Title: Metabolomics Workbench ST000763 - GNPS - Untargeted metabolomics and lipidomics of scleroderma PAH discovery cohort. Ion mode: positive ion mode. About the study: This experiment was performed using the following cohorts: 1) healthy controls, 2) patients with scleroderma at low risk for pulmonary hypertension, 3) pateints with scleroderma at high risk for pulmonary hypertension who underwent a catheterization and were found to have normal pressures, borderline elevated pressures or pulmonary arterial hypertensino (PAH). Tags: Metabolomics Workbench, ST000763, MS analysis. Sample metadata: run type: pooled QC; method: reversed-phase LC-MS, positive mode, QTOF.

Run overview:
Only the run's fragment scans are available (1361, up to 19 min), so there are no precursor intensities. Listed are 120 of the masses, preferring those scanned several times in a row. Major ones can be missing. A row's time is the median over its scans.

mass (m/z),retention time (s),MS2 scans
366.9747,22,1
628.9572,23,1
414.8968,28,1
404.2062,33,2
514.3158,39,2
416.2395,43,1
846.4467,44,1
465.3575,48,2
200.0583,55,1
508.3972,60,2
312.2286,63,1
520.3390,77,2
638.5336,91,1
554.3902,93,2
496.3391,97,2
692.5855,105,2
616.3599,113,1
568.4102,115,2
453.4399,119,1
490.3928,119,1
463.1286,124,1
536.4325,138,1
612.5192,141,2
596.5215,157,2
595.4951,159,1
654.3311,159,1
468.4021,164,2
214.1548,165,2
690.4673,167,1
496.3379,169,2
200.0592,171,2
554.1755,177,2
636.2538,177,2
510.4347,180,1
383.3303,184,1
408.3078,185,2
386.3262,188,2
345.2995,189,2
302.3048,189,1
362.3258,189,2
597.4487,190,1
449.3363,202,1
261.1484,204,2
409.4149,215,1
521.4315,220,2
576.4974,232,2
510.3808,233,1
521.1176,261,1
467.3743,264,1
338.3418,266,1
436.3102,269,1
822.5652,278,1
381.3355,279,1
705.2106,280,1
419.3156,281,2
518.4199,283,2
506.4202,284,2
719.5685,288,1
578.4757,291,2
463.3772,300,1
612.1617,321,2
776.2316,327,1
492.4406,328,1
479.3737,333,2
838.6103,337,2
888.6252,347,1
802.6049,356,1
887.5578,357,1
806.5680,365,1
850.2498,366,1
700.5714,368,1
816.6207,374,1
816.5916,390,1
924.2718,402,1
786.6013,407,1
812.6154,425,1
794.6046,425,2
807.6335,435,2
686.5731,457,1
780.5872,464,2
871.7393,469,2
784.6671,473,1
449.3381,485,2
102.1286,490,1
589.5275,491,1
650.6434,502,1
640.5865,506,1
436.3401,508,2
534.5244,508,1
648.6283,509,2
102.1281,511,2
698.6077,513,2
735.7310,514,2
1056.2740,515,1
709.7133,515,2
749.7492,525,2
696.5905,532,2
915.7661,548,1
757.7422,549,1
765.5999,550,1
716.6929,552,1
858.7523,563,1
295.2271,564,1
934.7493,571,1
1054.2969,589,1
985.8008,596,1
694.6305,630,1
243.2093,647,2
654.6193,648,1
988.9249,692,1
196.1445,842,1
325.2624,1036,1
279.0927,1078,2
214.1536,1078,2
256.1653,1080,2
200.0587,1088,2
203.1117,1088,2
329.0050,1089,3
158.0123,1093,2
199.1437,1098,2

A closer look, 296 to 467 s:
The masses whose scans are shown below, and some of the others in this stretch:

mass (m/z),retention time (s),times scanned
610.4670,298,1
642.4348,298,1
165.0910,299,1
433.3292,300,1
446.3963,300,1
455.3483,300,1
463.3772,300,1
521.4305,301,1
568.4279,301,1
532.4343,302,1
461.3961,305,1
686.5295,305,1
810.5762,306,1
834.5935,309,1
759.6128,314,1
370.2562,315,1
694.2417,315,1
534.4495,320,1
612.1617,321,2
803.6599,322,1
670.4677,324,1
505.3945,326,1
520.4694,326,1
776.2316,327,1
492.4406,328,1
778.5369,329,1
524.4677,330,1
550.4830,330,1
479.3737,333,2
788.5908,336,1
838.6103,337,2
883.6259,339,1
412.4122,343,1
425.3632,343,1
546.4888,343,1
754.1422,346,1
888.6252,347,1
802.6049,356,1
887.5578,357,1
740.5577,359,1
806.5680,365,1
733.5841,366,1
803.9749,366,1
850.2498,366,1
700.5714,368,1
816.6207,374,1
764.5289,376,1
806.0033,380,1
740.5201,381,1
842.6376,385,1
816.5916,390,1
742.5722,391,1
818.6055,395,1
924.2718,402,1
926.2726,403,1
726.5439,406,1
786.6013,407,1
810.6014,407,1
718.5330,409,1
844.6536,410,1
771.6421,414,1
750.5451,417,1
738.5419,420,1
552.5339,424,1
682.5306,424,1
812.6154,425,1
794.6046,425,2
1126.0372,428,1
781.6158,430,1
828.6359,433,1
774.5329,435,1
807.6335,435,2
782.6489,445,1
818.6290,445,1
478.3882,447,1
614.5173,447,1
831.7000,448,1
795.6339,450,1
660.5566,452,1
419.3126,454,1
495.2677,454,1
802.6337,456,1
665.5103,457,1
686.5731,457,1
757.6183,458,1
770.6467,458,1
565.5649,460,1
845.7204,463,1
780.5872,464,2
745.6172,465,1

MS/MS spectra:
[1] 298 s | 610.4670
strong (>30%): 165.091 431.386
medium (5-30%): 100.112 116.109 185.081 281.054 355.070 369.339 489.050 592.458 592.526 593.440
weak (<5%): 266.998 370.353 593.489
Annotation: Tentatively Cc1c(C)c2c(c(C)c1OC1OC(CO)C(O)C(O)C1O)CCC(C)(CCCC(C)CCCC(C)CCCC(C)C)O2 or a related isomer (C35H60O7, [M+NH4]+). (p = 0.62). Likely class: Prenol lipids.
Fragment ions: m/z 165.091 C10H13O2+; m/z 185.081 C9H13O4+; m/z 431.386 C29H51O2+; m/z 592.458 C35H62NO6+; m/z 593.440 C35H61O7+

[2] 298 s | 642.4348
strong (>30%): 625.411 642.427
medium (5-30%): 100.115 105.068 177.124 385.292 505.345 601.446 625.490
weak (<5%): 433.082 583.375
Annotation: Neutral losses: NH3 to 625.411.

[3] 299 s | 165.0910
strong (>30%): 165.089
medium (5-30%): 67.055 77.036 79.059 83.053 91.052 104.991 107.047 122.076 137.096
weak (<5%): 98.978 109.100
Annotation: Neutral losses: CO to 137.096. Fragments with one fitting formula: 67.055 C5H7+.

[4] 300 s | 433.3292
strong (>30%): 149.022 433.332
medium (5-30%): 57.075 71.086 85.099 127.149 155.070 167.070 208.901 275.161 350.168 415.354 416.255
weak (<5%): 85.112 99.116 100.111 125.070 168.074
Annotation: Ion C27H45O4+, likely [M+H]+ of C27H44O4; structure open. (p = 0.73).
Fragment ions: m/z 71.086 C5H11+; m/z 127.149 C9H19+; m/z 149.022 C8H5O3+; m/z 155.070 C8H11O3+; m/z 167.070 C9H11O3+; m/z 433.332 C27H45O4+ precursor

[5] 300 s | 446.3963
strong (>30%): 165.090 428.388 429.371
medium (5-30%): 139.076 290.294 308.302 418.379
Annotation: Formula candidates: C29H52NO2+, score 0.84. Top candidate: [M+H]+ of C29H51NO2. If C29H52NO2+: peaks explained: 429.371 C29H49O2+, 428.388 C29H50NO+, 165.090 C10H13O2+, 139.076 C8H11O2+. Neutral losses: NH3 to 429.371, H2O to 428.388.

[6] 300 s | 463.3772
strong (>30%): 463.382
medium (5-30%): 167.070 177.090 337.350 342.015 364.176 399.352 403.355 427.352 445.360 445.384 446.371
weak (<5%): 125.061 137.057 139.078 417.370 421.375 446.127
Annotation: Tentative composition C29H51O4+.

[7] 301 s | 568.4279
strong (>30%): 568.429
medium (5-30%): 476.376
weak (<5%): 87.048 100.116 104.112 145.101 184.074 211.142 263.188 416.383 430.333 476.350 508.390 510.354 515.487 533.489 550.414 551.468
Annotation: Fragments with one fitting formula: 145.101 C11H13+.

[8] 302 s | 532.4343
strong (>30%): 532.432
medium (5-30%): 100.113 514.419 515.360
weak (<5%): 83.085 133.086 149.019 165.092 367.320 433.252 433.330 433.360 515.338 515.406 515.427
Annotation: Fragments with one fitting formula: 165.092 C10H13O2+, 83.085 C6H11+.

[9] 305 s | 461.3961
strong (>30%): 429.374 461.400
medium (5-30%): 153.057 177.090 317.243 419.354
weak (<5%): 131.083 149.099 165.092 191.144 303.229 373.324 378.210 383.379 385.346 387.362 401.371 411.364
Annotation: Ion C30H53O3+, likely [M+H]+ of C30H52O3; structure open. (p = 0.78).
Fragment ions: m/z 177.090 C11H13O2+; m/z 191.144 C13H19O+; m/z 385.346 C27H45O+; m/z 387.362 C27H47O+; m/z 411.364 C29H47O+; m/z 419.354 C27H47O3+; m/z 429.374 C29H49O2+; m/z 461.400 C30H53O3+ precursor
Possible structures for C30H52O3 [M+H]+ (probability): COC1Cc2c(C)c(O)c(C)c(C)c2OC1(C)CCCC(C)CCCC(C)CCCC(C)C (0.08); COC(C)(CCCC(C)CCCC(C)CCCC(C)C)CCC1=C(C)C(=O)C(C)=C(C)C1=O (0.07); COCc1c(C)c(C)c(O)c2c1OC(C)(CCCC(C)CCCC(C)CCCC(C)C)CC2 (0.06); COC12OC(C)(CCCC(C)CCCC(C)CCCC(C)C)CCC1=C(C)C(=O)C(C)=C2C (0.06); COCc1c(C)c2c(c(C)c1O)CCC(C)(CCCC(C)CCCC(C)CCCC(C)C)O2 (0.04); not listed (0.69)

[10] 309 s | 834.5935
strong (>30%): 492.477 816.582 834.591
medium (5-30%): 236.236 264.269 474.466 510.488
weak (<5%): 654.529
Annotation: Tentatively the lipid Hex2Cer 32:1;O2 (C44H83NO13, [M+H]+). (p = 0.57).
Fragment ions: m/z 236.236 C16H30N+; m/z 264.269 C18H34N+; m/z 474.466 C32H60NO+; m/z 492.477 C32H62NO2+; m/z 510.488 C32H64NO3+; m/z 654.529 C38H72NO7+; m/z 816.582 C44H82NO12+; m/z 834.591 C44H84NO13+ precursor

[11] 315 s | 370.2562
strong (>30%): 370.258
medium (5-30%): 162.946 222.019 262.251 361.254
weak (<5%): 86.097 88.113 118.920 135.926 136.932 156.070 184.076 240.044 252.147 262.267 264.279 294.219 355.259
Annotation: Fragments with one fitting formula: 88.113 C5H14N+, 86.097 C5H12N+.

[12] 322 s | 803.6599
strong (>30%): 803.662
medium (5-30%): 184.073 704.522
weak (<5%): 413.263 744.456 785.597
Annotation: Ion C45H92N2O7P+, likely [M+H]+ of C45H91N2O7P; structure open. (p = 0.77).
Fragment ions: m/z 184.073 C5H15NO4P+; m/z 803.662 C45H92N2O7P+ precursor

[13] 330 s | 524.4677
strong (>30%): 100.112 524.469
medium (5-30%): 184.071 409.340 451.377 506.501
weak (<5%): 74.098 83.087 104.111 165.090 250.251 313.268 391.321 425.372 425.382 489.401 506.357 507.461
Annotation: Tentative composition C32H62NO4+. (p = 0.52).
Fragment ions: m/z 100.112 C6H14N+; m/z 250.251 C17H32N+; m/z 451.377 C28H51O4+; m/z 524.469 C32H62NO4+ precursor

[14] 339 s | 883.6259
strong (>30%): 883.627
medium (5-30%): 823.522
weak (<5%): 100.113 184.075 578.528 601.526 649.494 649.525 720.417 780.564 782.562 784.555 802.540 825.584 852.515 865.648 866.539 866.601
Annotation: Neutral losses: NH3 to 866.601. Fragments with one fitting formula: 100.113 C6H14N+.

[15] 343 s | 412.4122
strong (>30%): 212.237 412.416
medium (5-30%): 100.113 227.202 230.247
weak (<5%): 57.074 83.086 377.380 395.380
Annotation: Ion C26H54NO2+, likely [M+H]+ of C26H53NO2; structure open. (p = 0.85). Likely class: Fatty Acyls. This scan alone may not settle the call.
Fragment ions: m/z 83.086 C6H11+; m/z 212.237 C14H30N+; m/z 227.202 C14H27O2+; m/z 230.247 C14H32NO+; m/z 377.380 C26H49O+; m/z 412.416 C26H54NO2+ precursor
Possible structures for C26H53NO2 [M+H]+ (probability): N-dodecyl-N-(2-hydroxyethyl)dodecanamide, CCCCCCCCCCCCN(CCO)C(=O)CCCCCCCCCCC (0.15); CCCCCCCCCCCCNCCOC(=O)CCCCCCCCCCC (in silico) (0.04); not listed (0.81)

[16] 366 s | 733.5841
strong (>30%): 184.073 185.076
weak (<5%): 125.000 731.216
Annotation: Tentatively the lipid SM 35:1;O3 (C40H81N2O7P, [M+H]+). (p = 0.70).
Fragment ions: m/z 125.000 C2H6O4P+; m/z 184.073 C5H15NO4P+

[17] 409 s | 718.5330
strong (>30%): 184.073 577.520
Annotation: Tentative composition C39H77NO8P+. (p = 0.89). Likely class: Glycerophospholipids.
Fragment ions: m/z 184.073 C5H15NO4P+; m/z 577.520 C37H69O4+

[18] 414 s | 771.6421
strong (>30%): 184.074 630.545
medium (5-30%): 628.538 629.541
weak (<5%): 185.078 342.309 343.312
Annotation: Tentatively the lipid SM 39:2;O2 (C44H87N2O6P, [M+H]+). (p = 0.56).
Fragment ions: m/z 184.074 C5H15NO4P+

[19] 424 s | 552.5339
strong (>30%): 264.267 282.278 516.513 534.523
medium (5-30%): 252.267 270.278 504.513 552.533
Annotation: Fragments are those of a ceramide. Mass fits Cer 18:1;O2/17:0, C35H69NO3, as [M+H]+.
Fragment ions: m/z 252.267 C17H34N+; m/z 264.267 C18H34N+; m/z 270.278 C17H36NO+; m/z 282.278 C18H36NO+; m/z 504.513 C34H66NO+; m/z 516.513 C35H66NO+; m/z 534.523 C35H68NO2+; m/z 552.533 C35H70NO3+ precursor

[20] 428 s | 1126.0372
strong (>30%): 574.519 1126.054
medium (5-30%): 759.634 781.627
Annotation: Elutes with scan 19, and the two masses fit one molecule, C35H69NO3, as [M+H]+ there and [2M+Na]+ here. That would make the ion C70H138N2NaO6+.

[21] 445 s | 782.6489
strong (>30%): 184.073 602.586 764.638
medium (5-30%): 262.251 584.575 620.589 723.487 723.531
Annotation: Neutral losses: H2O to 764.638, C6H12O6 to 602.586.

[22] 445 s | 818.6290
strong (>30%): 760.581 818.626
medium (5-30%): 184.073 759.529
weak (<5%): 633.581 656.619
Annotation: Tentative composition C48H86N2O6P+. What was isolated is the M+1 isotope of that ion. (p = 0.52)

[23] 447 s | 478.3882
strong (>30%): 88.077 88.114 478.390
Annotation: Composition C29H52NO4+; not identified further. This scan alone may not settle the call. Much of the strong signal is not assigned to this ion.

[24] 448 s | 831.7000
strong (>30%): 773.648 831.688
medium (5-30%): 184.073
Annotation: Likely the lipid SM 42:1;O3 (C47H95N2O7P, [M+H]+). This scan alone may not settle the call. (p = 0.76).
Fragment ions: m/z 184.073 C5H15NO4P+; m/z 773.648 C44H90N2O6P+; m/z 831.688 C47H96N2O7P+ precursor

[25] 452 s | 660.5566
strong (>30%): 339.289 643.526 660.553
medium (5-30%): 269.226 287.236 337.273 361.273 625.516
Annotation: Lipid: DG 18:1_20:4 (C41H70O5, [M+NH4]+).
Fragment ions: m/z 269.226 C20H29+; m/z 287.236 C20H31O+; m/z 337.273 C21H37O3+; m/z 339.289 C21H39O3+; m/z 361.273 C23H37O3+; m/z 625.516 C41H69O4+; m/z 643.526 C41H71O5+; m/z 660.553 C41H74NO5+ precursor

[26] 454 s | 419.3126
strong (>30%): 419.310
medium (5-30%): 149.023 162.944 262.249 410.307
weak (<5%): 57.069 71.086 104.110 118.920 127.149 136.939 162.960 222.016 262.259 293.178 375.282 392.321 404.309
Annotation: Fragments with one fitting formula: 127.149 C9H19+, 71.086 C5H11+, 57.069 C4H9+.

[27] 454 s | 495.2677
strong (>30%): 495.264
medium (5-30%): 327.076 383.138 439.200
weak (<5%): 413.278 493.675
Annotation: Composition C30H40O4P+; not identified further. (p = 1.00). Likely class: Organic phosphoric acids and derivatives.
Fragment ions: m/z 327.076 C18H16O4P+; m/z 383.138 C22H24O4P+; m/z 495.264 C30H40O4P+ precursor

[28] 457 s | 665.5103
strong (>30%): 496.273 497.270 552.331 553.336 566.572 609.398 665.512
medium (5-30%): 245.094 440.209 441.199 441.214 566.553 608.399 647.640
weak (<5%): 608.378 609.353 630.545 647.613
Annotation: Comes out with scan 25, and the two masses fit one molecule, C41H70O5, as [M+NH4]+ there and [M+Na]+ here. That would make the ion C41H70NaO5+.

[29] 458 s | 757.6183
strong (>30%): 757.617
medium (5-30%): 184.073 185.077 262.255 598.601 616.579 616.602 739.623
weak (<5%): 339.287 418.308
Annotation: Tentative composition C43H86N2O6P+. (p = 0.81).
Fragment ions: m/z 184.073 C5H15NO4P+; m/z 418.308 C22H45NO4P+; m/z 616.579 C37H79NO3P+; m/z 616.602 C41H78NO2+; m/z 757.617 C43H86N2O6P+ precursor

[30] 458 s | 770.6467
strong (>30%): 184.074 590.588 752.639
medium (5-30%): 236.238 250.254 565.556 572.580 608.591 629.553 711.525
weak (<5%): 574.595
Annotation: Neutral losses: H2O to 752.639, C6H10O5 to 608.591, C6H12O6 to 590.588.

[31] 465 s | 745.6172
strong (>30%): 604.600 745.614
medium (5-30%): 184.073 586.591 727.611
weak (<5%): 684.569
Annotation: Formula candidates: C42H86N2O6P+, score 0.18. Neutral losses: H2O to 727.611, C2H8NO4P to 604.600.

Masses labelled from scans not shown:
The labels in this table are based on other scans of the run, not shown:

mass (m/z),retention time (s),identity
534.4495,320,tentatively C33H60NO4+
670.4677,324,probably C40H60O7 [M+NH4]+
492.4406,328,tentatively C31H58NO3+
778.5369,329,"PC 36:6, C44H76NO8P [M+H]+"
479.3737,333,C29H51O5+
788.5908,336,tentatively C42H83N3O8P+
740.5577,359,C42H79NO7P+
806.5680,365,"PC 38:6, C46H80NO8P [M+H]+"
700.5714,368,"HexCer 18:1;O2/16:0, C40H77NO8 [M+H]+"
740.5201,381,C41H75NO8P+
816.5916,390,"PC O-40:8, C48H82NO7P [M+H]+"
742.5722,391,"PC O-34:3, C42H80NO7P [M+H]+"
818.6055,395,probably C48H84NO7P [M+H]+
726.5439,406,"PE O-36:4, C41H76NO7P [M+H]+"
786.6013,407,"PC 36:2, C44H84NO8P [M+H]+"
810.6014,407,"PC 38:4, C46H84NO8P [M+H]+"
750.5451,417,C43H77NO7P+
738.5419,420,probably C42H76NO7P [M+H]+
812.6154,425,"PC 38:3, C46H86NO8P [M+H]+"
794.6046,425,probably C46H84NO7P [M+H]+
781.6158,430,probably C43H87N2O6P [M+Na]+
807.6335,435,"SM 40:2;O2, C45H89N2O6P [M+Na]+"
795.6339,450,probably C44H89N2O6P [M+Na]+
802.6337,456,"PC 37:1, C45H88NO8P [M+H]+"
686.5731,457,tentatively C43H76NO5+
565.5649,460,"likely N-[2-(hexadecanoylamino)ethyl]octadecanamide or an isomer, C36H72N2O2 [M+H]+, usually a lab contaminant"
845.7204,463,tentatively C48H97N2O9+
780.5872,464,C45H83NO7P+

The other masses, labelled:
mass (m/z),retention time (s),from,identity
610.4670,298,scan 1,"tentatively Cc1c(C)c2c(c(C)c1OC1OC(CO)C(O)C(O)C1O)CCC(C)(CCCC(C)CCCC(C)CCCC(C)C)O2 or an isomer, C35H60O7 [M+NH4]+"
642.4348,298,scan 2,not assigned
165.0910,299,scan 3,not assigned
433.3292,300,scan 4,probably C27H44O4 [M+H]+
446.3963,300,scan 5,not assigned
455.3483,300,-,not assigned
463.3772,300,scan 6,tentatively C29H51O4+
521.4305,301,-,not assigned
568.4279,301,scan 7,not assigned
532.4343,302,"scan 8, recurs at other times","not assigned (perhaps background, or a peak's tail)"
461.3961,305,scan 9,probably C30H52O3 [M+H]+
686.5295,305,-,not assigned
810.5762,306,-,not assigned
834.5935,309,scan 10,"tentatively Hex2Cer 32:1;O2, C44H83NO13 [M+H]+"
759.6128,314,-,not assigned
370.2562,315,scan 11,not assigned
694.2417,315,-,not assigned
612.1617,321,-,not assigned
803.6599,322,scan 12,probably C45H91N2O7P [M+H]+
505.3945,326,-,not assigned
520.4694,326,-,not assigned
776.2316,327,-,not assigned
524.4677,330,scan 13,tentatively C32H62NO4+
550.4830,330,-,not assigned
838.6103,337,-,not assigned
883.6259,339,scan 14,not assigned
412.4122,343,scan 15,probably C26H53NO2 [M+H]+
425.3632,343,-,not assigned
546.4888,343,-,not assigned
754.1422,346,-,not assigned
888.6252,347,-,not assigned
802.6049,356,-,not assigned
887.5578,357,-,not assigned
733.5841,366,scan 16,"tentatively SM 35:1;O3, C40H81N2O7P [M+H]+"
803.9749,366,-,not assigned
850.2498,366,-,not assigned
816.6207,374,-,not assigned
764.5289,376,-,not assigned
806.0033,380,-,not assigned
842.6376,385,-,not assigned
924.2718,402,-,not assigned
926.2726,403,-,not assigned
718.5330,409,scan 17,tentatively C39H77NO8P+
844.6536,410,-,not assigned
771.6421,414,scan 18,"tentatively SM 39:2;O2, C44H87N2O6P [M+H]+"
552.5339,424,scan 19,"Cer 18:1;O2/17:0, C35H69NO3 [M+H]+"
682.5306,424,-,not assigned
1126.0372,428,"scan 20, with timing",probably [2M+Na]+ of the molecule that gives 552.5339 (Cer 18:1;O2/17:0)
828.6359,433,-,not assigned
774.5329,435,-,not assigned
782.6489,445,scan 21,not assigned
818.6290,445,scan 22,perhaps an isotope peak of C48H86N2O6P+
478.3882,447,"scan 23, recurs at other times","probably C29H52NO4+ (the spectrum may be mixed) (perhaps background, or a peak's tail)"
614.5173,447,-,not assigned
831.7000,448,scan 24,"likely SM 42:1;O3, C47H95N2O7P [M+H]+"
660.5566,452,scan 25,"DG 18:1_20:4, C41H70O5 [M+NH4]+"
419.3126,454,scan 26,not assigned
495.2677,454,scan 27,C30H40O4P+
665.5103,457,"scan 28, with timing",probably [M+Na]+ of the molecule that gives 660.5566 (DG 18:1_20:4)
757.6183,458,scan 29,tentatively C43H86N2O6P+
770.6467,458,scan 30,not assigned
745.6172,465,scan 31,not assigned

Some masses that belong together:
- At 424 s, 2 masses probably come from one molecule, Cer 18:1;O2/17:0 (C35H69NO3): 552.5339 [M+H]+ and 1126.0372 [2M+Na]+.
- At 452 s, 2 masses probably come from one molecule, DG 18:1_20:4 (C41H70O5): 660.5566 [M+NH4]+ and 665.5103 [M+Na]+.